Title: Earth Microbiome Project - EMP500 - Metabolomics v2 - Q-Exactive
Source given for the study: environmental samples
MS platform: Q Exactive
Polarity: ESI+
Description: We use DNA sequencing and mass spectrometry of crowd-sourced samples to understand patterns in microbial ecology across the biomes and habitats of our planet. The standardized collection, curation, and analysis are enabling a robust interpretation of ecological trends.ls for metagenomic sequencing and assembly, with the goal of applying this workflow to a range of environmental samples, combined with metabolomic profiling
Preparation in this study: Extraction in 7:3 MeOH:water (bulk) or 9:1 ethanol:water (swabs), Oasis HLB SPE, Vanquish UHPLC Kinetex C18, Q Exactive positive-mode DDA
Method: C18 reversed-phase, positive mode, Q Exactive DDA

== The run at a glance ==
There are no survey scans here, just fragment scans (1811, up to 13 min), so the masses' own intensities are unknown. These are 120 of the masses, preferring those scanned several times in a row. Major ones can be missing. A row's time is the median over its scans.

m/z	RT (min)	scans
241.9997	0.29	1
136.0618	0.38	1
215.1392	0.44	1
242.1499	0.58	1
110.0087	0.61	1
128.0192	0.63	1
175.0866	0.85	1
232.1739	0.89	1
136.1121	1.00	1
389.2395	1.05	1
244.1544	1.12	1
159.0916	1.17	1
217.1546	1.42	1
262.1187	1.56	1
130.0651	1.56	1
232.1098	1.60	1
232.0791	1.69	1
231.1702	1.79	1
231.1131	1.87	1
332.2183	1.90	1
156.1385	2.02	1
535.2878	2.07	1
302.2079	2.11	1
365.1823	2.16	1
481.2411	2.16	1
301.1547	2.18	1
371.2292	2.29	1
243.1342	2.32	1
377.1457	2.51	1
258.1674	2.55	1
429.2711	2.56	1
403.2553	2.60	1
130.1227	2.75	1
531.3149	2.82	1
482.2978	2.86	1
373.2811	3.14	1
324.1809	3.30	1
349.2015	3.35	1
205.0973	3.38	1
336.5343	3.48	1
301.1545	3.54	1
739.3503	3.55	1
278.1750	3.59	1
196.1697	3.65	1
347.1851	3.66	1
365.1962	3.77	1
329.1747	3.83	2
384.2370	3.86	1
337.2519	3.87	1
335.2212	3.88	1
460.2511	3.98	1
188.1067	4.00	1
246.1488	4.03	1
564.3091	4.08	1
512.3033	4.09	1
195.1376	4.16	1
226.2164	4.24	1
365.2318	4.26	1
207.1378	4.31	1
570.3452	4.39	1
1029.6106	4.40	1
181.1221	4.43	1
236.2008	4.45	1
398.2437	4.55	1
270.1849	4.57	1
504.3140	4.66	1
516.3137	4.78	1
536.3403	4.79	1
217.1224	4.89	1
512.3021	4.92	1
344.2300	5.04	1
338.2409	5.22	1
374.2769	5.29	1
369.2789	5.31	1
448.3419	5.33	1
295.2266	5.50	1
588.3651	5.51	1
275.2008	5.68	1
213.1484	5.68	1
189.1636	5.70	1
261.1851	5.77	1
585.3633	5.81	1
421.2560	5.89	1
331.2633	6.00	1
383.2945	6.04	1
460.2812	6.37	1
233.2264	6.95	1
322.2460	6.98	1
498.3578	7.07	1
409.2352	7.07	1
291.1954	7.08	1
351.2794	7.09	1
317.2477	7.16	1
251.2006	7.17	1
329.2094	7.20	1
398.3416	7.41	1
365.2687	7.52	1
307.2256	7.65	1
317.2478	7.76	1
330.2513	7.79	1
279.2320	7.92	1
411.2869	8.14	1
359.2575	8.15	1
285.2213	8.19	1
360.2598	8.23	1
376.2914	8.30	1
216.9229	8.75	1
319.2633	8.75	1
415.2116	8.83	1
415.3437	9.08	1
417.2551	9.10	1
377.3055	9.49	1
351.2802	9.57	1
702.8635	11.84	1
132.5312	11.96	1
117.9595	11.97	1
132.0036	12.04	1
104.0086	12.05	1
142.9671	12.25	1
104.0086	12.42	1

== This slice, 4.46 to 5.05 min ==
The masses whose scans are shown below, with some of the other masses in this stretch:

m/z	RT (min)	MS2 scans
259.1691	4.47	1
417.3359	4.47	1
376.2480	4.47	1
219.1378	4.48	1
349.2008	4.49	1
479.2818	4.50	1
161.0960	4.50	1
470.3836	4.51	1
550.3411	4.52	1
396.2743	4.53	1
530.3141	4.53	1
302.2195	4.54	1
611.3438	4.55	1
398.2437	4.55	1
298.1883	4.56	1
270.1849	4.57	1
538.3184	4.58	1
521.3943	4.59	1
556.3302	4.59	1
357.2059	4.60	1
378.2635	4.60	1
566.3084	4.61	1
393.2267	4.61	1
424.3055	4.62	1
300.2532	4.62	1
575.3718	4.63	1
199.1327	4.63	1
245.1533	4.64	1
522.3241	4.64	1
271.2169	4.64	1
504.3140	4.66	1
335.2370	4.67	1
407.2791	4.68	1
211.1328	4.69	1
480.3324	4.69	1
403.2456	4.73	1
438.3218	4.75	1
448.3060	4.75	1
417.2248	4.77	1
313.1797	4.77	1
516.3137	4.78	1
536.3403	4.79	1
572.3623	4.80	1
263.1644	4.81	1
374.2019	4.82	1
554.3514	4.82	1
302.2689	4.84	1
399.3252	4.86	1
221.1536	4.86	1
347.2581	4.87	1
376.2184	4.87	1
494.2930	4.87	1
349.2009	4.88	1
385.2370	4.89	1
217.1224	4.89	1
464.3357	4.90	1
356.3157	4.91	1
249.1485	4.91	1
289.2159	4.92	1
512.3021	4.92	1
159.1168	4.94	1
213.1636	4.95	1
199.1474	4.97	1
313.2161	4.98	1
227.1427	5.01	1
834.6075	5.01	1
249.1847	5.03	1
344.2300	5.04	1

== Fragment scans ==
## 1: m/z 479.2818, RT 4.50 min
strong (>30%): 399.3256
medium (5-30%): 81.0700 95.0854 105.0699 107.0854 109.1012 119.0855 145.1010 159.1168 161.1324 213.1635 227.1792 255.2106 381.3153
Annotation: Ion C27H43O5S+, likely [M+H-2H2O]+ of C27H46O7S; structure open. Confidence 0.81. Likely class: Steroids and steroid derivatives.
Peak assignments: 399.3256 C27H43O2+ loss of SO3; 381.3153 C27H41O+ loss of H2O4S; 255.2106 C19H27+; 227.1792 C17H23+; 213.1635 C16H21+; 161.1324 C12H17+; 159.1168 C12H15+; 119.0855 C9H11+; 109.1012 C8H13+; 107.0854 C8H11+; 105.0699 C8H9+; 95.0854 C7H11+; 81.0700 C6H9+

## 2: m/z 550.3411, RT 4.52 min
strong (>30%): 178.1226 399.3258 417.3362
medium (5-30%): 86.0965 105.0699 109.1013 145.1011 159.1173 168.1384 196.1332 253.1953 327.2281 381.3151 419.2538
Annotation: Ion formula probably C27H52NO8S+.

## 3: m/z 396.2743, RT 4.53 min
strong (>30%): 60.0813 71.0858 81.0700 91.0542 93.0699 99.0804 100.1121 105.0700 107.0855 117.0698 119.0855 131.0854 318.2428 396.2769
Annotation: Candidate ion formulas, none certain: C22H38NO5+, score 0.88. If C22H38NO5+: assigned product ions: 318.2428 C20H32NO2+, 119.0855 C9H11+, 117.0698 C9H9+, 107.0855 C8H11+, 105.0700 C8H9+, 99.0804 C6H11O+, 93.0699 C7H9+, 91.0542 C7H7+, 81.0700 C6H9+, 71.0858 C5H11+.

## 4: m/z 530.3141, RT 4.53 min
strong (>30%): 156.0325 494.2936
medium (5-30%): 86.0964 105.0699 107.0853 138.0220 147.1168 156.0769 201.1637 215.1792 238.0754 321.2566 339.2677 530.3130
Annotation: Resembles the [M+H]+ spectrum of Taurodeoxycholic acid (CC(CCC(=O)NCCS(=O)(=O)O)C1CCC2C3CCC4CC(O)CCC4(C)C3CC(O)C12C, m/z 500.3040); the precursor differs by +CH2O. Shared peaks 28, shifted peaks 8. Likely C27H47NO7S, observed as [M+H]+. The scaffold is a hypothesis.
Peak assignments: 530.3130 precursor; 494.2936 C27H44NO5S+ loss of 2 H2O; 339.2677 C24H35O+; 215.1792 C16H23+; 201.1637 C15H21+; 156.0325 C3H10NO4S+; 147.1168 C11H15+; 138.0220 C3H8NO3S+; 107.0853 C8H11+; 105.0699 C8H9+

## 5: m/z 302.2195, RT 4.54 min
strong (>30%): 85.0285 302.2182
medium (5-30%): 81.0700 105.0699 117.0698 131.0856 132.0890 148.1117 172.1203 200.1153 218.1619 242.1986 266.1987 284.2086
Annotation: Composition C20H29O2+; not identified further. What was isolated is the M+1 isotope of that ion.

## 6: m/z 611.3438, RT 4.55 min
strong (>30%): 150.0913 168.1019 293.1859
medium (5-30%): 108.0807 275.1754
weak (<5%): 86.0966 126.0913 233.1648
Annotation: Ion formula probably C33H47N4O7+. Confidence 0.83. Likely class: Tetrapyrroles and derivatives. This scan alone may not settle the call.
Peak assignments: 293.1859 C16H25N2O3+; 275.1754 C16H23N2O2+; 168.1019 C9H14NO2+; 150.0913 C9H12NO+; 126.0913 C7H12NO+; 108.0807 C7H10N+

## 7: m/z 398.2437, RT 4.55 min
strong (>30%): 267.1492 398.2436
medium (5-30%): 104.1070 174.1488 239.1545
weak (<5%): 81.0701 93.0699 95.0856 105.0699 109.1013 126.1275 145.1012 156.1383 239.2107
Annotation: Ion formula probably C23H32N3O3+. Confidence 0.57.
Peak assignments: 398.2436 precursor; 267.1492 C17H19N2O+; 239.1545 C16H19N2+; 174.1488 C9H20NO2+; 105.0699 C8H9+; 104.1070 C5H14NO+

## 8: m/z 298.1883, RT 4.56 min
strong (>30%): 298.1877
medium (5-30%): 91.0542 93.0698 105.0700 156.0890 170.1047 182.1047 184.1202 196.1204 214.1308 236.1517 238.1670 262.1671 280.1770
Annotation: Composition C20H25O2+; not identified further. What was isolated is the M+1 isotope of that ion.

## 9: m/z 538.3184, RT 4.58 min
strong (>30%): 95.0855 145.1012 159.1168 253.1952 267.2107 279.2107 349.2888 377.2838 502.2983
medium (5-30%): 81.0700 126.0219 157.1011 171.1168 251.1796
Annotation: Composition C29H48NO6S+; not identified further. Confidence 0.99.
Peak assignments: 502.2983 C29H44NO4S+ loss of 2 H2O; 377.2838 C27H37O+; 349.2888 C26H37+; 279.2107 C21H27+; 267.2107 C20H27+; 253.1952 C19H25+; 251.1796 C19H23+; 171.1168 C13H15+; 159.1168 C12H15+; 157.1011 C12H13+; 126.0219 C2H8NO3S+; 95.0855 C7H11+; 81.0700 C6H9+

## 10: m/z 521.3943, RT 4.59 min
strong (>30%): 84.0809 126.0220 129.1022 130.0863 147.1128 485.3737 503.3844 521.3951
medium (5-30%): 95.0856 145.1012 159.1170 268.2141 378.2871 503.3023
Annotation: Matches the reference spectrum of Lys-CDCA. Formula C30H52N2O5, ion [M+H]+, structure CC(CCC(=O)NC(CCCCN)C(=O)O)C1CCC2C3C(O)CC4CC(O)CCC4(C)C3CCC12C.
Peak assignments: 521.3951 precursor; 503.3844 C30H51N2O4+ loss of H2O; 485.3737 C30H49N2O3+ loss of 2 H2O; 378.2871 C22H38N2O3+•; 159.1170 C12H15+; 147.1128 C6H15N2O2+; 130.0863 C6H12NO2+; 129.1022 C6H13N2O+; 95.0856 C7H11+; 84.0809 C5H10N+

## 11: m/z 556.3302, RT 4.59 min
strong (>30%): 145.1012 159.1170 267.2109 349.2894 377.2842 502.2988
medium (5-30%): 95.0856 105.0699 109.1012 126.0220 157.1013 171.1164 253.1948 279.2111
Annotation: Ion C29H50NO7S+, likely [M+H]+ of C29H49NO7S; structure open. Confidence 0.85. Likely class: Steroids and steroid derivatives.
Peak assignments: 502.2988 C29H44NO4S+ loss of 3 H2O; 377.2842 C27H37O+; 349.2894 C26H37+; 279.2111 C21H27+; 267.2109 C20H27+; 253.1948 C19H25+; 171.1164 C13H15+; 159.1170 C12H15+; 157.1013 C12H13+; 126.0220 C2H8NO3S+; 109.1012 C8H13+; 105.0699 C8H9+; 95.0856 C7H11+

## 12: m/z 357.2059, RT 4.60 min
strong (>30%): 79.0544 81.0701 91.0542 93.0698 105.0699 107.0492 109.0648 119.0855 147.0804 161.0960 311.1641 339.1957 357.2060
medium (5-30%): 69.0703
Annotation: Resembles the [M+H]+ spectrum of Gestoden (C#CC1(O)C=CC2C3CC=C4CC(=O)CCC4C3CCC21CC, m/z 311.2006); the precursor differs by +CH2O2. 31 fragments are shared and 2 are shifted. That gives C22H28O4 ([M+H]+). The formula is firmer than the structure.
Peak assignments: 357.2060 precursor; 339.1957 C22H27O3+ loss of H2O; 161.0960 C11H13O+; 147.0804 C10H11O+; 119.0855 C9H11+; 109.0648 C7H9O+; 107.0492 C7H7O+; 105.0699 C8H9+; 93.0698 C7H9+; 91.0542 C7H7+; 81.0701 C6H9+; 79.0544 C6H7+

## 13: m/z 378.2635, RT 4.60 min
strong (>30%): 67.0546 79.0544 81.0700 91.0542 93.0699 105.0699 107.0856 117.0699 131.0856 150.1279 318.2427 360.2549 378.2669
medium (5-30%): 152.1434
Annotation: Losses from the precursor: C2H4O2 to 318.2427. Low-mass fragments fit 152.1434 C10H18N+, 150.1279 C10H16N+, 117.0699 C9H9+, 107.0856 C8H11+, 105.0699 C8H9+, 93.0699 C7H9+, 91.0542 C7H7+, 81.0700 C6H9+, 79.0544 C6H7+, 67.0546 C5H7+.

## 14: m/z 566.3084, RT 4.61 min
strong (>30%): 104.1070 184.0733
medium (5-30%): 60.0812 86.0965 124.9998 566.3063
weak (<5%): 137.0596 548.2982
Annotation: Ion formula probably C26H49NO10P+. Confidence 0.63.
Peak assignments: 566.3063 precursor; 184.0733 C5H15NO4P+; 124.9998 C2H6O4P+; 104.1070 C5H14NO+; 86.0965 C5H12N+; 60.0812 C3H10N+

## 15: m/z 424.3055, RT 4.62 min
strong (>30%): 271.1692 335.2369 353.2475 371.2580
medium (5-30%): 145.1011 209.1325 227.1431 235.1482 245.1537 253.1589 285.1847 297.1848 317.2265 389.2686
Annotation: Tentatively 7-Ketodeoxycholic acid, CC(CCC(=O)O)C1CCC2C3C(=O)CC4CC(O)CCC4(C)C3CC(O)C12C (C24H38O5, [M+NH4]+). Confidence 0.66. Likely class: Steroids and steroid derivatives.
Structure candidates for C24H38O5 [M+NH4]+, most likely first: 7-Ketodeoxycholic acid, CC(CCC(=O)O)C1CCC2C3C(=O)CC4CC(O)CCC4(C)C3CC(O)C12C: 66%; something else: 34%
Peak assignments: 389.2686 C24H37O4+ loss of H2O + NH3; 371.2580 C24H35O3+ loss of 2 H2O + NH3; 353.2475 C24H33O2+; 335.2369 C24H31O+; 227.1431 C16H19O+; 209.1325 C16H17+

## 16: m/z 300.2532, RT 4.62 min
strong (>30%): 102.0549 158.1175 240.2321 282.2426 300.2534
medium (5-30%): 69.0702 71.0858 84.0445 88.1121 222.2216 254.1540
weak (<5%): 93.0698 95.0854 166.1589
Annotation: Ion C17H34NO3+, likely [M+H]+ of C17H33NO3; structure open. Confidence 0.82.
Peak assignments: 300.2534 precursor; 282.2426 C17H32NO2+ loss of H2O; 240.2321 C15H30NO+ loss of C2H4O2; 222.2216 C15H28N+ loss of C2H6O3; 166.1589 C11H20N+; 158.1175 C8H16NO2+; 102.0549 C4H8NO2+; 95.0854 C7H11+; 93.0698 C7H9+; 88.1121 C5H14N+; 84.0445 C4H6NO+; 71.0858 C5H11+; 69.0702 C5H9+

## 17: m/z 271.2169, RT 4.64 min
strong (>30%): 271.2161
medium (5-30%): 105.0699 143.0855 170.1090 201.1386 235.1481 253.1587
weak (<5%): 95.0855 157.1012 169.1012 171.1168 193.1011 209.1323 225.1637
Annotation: Low-mass fragments fit 171.1168 C13H15+, 169.1012 C13H13+, 157.1012 C12H13+, 143.0855 C11H11+, 105.0699 C8H9+, 95.0855 C7H11+.

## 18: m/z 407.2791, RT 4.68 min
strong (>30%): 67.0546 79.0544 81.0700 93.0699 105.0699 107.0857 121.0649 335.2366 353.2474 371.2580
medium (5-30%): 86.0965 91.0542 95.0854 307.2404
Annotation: Formula only (level 4): ion C24H39O5+; adduct uncertain.
Peak assignments: 371.2580 C24H35O3+ loss of 2 H2O; 353.2474 C24H33O2+ loss of 3 H2O; 335.2366 C24H31O+; 121.0649 C8H9O+; 107.0857 C8H11+; 105.0699 C8H9+; 95.0854 C7H11+; 93.0699 C7H9+; 91.0542 C7H7+; 81.0700 C6H9+; 79.0544 C6H7+; 67.0546 C5H7+

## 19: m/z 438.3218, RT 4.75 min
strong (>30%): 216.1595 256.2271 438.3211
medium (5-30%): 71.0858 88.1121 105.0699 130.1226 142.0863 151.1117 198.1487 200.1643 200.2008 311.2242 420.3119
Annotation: Ion formula probably C25H44NO5+. Confidence 0.89.
Peak assignments: 438.3211 precursor; 420.3119 C25H42NO4+ loss of H2O; 256.2271 C15H30NO2+; 216.1595 C11H22NO3+; 200.2008 C12H26NO+; 200.1643 C11H22NO2+; 198.1487 C11H20NO2+; 151.1117 C10H15O+; 142.0863 C7H12NO2+; 130.1226 C7H16NO+; 105.0699 C8H9+; 88.1121 C5H14N+; 71.0858 C5H11+

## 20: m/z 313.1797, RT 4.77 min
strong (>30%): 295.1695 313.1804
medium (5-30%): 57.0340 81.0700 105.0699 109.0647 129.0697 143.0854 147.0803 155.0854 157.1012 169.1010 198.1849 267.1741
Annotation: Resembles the [M+H-H2O]+ spectrum of Aldosterone (CC12CCC(=O)C=C1CCC1C2C(O)CC2(C=O)C(C(=O)CO)CCC12, m/z 343.1904); the precursor differs by -CH2O. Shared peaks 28, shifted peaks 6. Ion formula C20H25O3+. Treat the relationship as a lead only.
Peak assignments: 313.1804 precursor; 295.1695 C20H23O2+ loss of H2O; 267.1741 C19H23O+ loss of CH2O2; 169.1010 C13H13+; 157.1012 C12H13+; 155.0854 C12H11+; 147.0803 C10H11O+; 143.0854 C11H11+; 129.0697 C10H9+; 109.0647 C7H9O+; 105.0699 C8H9+; 81.0700 C6H9+

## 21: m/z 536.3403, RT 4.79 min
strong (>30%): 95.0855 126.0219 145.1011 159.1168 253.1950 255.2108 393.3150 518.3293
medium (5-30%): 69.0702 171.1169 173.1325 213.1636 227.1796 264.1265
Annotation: Precursor ion composition C30H50NO5S+; no structure assigned.
Peak assignments: 518.3293 C30H48NO4S+ loss of H2O; 393.3150 C28H41O+; 264.1265 C11H22NO4S+; 255.2108 C19H27+; 253.1950 C19H25+; 227.1796 C17H23+; 213.1636 C16H21+; 173.1325 C13H17+; 171.1169 C13H15+; 159.1168 C12H15+; 126.0219 C2H8NO3S+; 95.0855 C7H11+; 69.0702 C5H9+

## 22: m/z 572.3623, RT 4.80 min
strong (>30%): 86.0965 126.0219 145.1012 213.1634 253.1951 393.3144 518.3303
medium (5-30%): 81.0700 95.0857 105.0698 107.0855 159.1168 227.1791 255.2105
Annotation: Ion C30H54NO7S+, likely [M+H]+ of C30H53NO7S; structure open. Confidence 0.81. Likely class: Steroids and steroid derivatives.
Structure candidates for C30H53NO7S [M+H]+, most likely first: CC(CCC(C)C1CCC2C3C(O)CC4CC(O)CCC4(C)C3CC(O)C12C)C(C)C(=O)NCCS(=O)(=O)O (in silico): 11%; CC(C)C(CCC(C)C1CCC2C3C(O)CC4CC(O)CCC4(C)C3CC(O)C12C)C(=O)NCCS(=O)(=O)O (in silico): 3%; something else: 86%
Peak assignments: 518.3303 C30H48NO4S+ loss of 3 H2O; 393.3144 C28H41O+; 255.2105 C19H27+; 253.1951 C19H25+; 227.1791 C17H23+; 213.1634 C16H21+; 159.1168 C12H15+; 126.0219 C2H8NO3S+; 107.0855 C8H11+; 105.0698 C8H9+; 95.0857 C7H11+; 86.0965 C5H12N+; 81.0700 C6H9+

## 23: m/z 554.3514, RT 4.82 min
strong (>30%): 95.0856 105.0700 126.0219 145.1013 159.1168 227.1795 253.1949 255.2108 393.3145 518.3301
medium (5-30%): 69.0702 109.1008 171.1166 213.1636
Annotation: Appears at about the same time as scan 22, and the two masses fit one molecule, C30H53NO7S, as [M+H]+ there and [M+H-H2O]+ here. The ion is then C30H52NO6S+.
Peak assignments: 393.3145 C28H41O+; 255.2108 C19H27+; 253.1949 C19H25+; 227.1795 C17H23+; 213.1636 C16H21+; 171.1166 C13H15+; 159.1168 C12H15+; 126.0219 C2H8NO3S+; 109.1008 C8H13+; 105.0700 C8H9+; 95.0856 C7H11+

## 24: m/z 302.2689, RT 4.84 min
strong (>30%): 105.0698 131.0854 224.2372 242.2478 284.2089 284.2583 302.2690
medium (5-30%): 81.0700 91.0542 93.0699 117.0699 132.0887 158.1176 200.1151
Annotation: Ion formula probably C17H36NO3+. Confidence 0.80.
Peak assignments: 302.2690 precursor; 284.2583 C17H34NO2+ loss of H2O; 242.2478 C15H32NO+ loss of C2H4O2; 224.2372 C15H30N+ loss of C2H6O3; 158.1176 C8H16NO2+; 117.0699 C9H9+; 105.0698 C8H9+; 93.0699 C7H9+; 91.0542 C7H7+; 81.0700 C6H9+

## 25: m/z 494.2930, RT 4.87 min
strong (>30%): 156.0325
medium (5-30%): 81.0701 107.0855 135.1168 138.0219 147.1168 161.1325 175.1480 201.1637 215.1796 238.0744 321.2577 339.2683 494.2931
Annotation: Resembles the [M+H-2H2O]+ spectrum of (((7a,12b)-7,12-dihydroxy-24-oxocholan-24-yl)amino)ethanesulfonic acid (CC(CCC(=O)NCCS(=O)(=O)O)C1CCC2C3C(O)CC4CCCCC4(C)C3CC(O)C12C, m/z 464.2829); the precursor differs by +CH2O. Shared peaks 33, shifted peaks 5. Ion formula C27H44NO5S+. The scaffold is a hypothesis.
Peak assignments: 494.2931 precursor; 339.2683 C24H35O+; 321.2577 C24H33+; 238.0744 C8H16NO5S+; 215.1796 C16H23+; 201.1637 C15H21+; 175.1480 C13H19+; 161.1325 C12H17+; 156.0325 C3H10NO4S+; 147.1168 C11H15+; 138.0219 C3H8NO3S+; 135.1168 C10H15+; 107.0855 C8H11+; 81.0701 C6H9+

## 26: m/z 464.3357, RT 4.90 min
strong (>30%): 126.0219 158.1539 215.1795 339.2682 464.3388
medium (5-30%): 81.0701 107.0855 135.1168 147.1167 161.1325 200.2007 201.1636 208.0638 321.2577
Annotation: Ion formula probably C27H46NO5+. Confidence 0.50.
Structure candidates for C27H45NO5 [M+H]+, most likely first: Ala-HDCA, CC(NC(=O)CCC(C)C1CCC2C3CC(O)C4CC(O)CCC4(C)C3CCC12C)C(=O)O (in silico): 7%; Alanine conjugated chenodeoxycholic acid, CC(NC(=O)CCC(C)C1CCC2C3C(O)CC4CC(O)CCC4(C)C3CCC12C)C(=O)O: 5%; something else: 88%
Peak assignments: 464.3388 precursor; 339.2682 C24H35O+; 321.2577 C24H33+; 215.1795 C16H23+; 201.1636 C15H21+; 200.2007 C12H26NO+; 161.1325 C12H17+; 158.1539 C9H20NO+; 147.1167 C11H15+; 135.1168 C10H15+; 107.0855 C8H11+; 81.0701 C6H9+

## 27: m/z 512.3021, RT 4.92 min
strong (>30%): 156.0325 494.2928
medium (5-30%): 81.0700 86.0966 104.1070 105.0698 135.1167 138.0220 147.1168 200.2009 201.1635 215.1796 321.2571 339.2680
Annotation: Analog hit: (((7a,12b)-7,12-dihydroxy-24-oxocholan-24-yl)amino)ethanesulfonic acid | CC(CCC(=O)NCCS(=O)(=O)O)C1CCC2C3C(O)CC4CCCCC4(C)C3CC(O)C12C | [M+H-H2O]+ | delta +30.0106 | +CH2O. (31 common, 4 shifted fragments) That gives C27H46NO6S+. The scaffold is a hypothesis.
Peak assignments: 339.2680 C24H35O+; 321.2571 C24H33+; 215.1796 C16H23+; 201.1635 C15H21+; 156.0325 C3H10NO4S+; 147.1168 C11H15+; 138.0220 C3H8NO3S+; 135.1167 C10H15+; 105.0698 C8H9+; 81.0700 C6H9+

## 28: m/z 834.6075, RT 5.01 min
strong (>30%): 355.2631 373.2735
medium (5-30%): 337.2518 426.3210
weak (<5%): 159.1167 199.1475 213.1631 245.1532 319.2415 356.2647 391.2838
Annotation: Composition C48H84NO10+; not identified further. Confidence 0.95.
Peak assignments: 426.3210 C24H44NO5+; 373.2735 C24H37O3+; 355.2631 C24H35O2+; 337.2518 C24H33O+; 319.2415 C24H31+

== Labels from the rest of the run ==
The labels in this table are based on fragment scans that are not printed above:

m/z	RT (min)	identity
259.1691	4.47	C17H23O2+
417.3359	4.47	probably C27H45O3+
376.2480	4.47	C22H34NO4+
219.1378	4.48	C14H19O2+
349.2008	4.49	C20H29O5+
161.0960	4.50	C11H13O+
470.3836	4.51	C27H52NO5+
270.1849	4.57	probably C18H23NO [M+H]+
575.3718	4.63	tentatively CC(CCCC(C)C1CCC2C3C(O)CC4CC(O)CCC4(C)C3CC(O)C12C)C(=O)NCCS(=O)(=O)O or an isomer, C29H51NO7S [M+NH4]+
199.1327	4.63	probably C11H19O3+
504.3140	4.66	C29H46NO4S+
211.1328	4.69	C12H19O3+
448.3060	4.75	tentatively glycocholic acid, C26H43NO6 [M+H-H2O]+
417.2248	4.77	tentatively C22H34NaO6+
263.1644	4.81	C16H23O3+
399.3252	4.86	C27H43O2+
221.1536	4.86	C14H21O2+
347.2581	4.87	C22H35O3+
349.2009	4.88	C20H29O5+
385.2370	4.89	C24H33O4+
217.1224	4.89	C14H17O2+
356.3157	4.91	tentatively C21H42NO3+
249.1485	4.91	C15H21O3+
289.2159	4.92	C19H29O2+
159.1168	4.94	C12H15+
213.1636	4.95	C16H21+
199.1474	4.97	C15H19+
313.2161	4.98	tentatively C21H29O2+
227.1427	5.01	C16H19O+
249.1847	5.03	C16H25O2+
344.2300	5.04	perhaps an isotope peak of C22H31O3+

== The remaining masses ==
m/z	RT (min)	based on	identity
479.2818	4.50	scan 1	probably C27H46O7S [M+H-2H2O]+
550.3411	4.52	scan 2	tentatively C27H52NO8S+
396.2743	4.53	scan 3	unlabelled
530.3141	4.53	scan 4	probably C27H47NO7S [M+H]+
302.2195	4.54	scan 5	perhaps an isotope peak of C20H29O2+
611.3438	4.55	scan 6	tentatively C33H47N4O7+
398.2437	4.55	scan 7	tentatively C23H32N3O3+
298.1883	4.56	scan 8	perhaps an isotope peak of C20H25O2+
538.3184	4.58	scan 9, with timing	probably [M+H-H2O]+ of the molecule that gives 556.3302 (C29H49NO7S)
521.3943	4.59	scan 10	putatively Lys-CDCA, C30H52N2O5 [M+H]+
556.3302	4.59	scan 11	probably C29H49NO7S [M+H]+
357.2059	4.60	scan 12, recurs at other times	probably C22H28O4 [M+H]+ (perhaps background, or a peak's tail)
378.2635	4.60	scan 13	unlabelled
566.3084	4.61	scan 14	tentatively C26H49NO10P+
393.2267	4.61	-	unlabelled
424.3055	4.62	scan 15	tentatively 7-Ketodeoxycholic acid, C24H38O5 [M+NH4]+
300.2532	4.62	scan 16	probably C17H33NO3 [M+H]+
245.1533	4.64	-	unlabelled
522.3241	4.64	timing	probably [M+H-2H2O]+ of the molecule that gives 575.3718 (C29H51NO7S)
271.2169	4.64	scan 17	unlabelled
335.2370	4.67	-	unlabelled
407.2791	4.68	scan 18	C24H39O5+
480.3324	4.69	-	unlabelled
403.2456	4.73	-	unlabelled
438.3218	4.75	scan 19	tentatively C25H44NO5+
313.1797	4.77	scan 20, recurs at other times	C20H25O3+ (perhaps background, or a peak's tail)
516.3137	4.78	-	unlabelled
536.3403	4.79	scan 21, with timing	probably [M+H-2H2O]+ of the molecule that gives 572.3623 (C30H53NO7S)
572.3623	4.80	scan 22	probably C30H53NO7S [M+H]+
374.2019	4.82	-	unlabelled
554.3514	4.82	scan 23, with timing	probably [M+H-H2O]+ of the molecule that gives 572.3623 (C30H53NO7S)
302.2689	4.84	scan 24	tentatively C17H36NO3+
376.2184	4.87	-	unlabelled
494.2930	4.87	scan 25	C27H44NO5S+
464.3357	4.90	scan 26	tentatively C27H46NO5+
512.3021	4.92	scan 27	C27H46NO6S+
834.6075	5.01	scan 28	C48H84NO10+

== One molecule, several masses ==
- At 4.59 min, 2 masses probably come from one molecule, C29H49NO7S: 556.3302 [M+H]+ and 538.3184 [M+H-H2O]+.
- At 4.63 min, 2 masses probably come from one molecule, tentatively CC(CCCC(C)C1CCC2C3C(O)CC4CC(O)CCC4(C)C3CC(O)C12C)C(=O)NCCS(=O)(=O)O or an isomer (C29H51NO7S): 575.3718 [M+NH4]+ and 522.3241 [M+H-2H2O]+.
- At 4.80 min, 3 masses probably come from one molecule, C30H53NO7S: 572.3623 [M+H]+, 554.3514 [M+H-H2O]+ and 536.3403 [M+H-2H2O]+.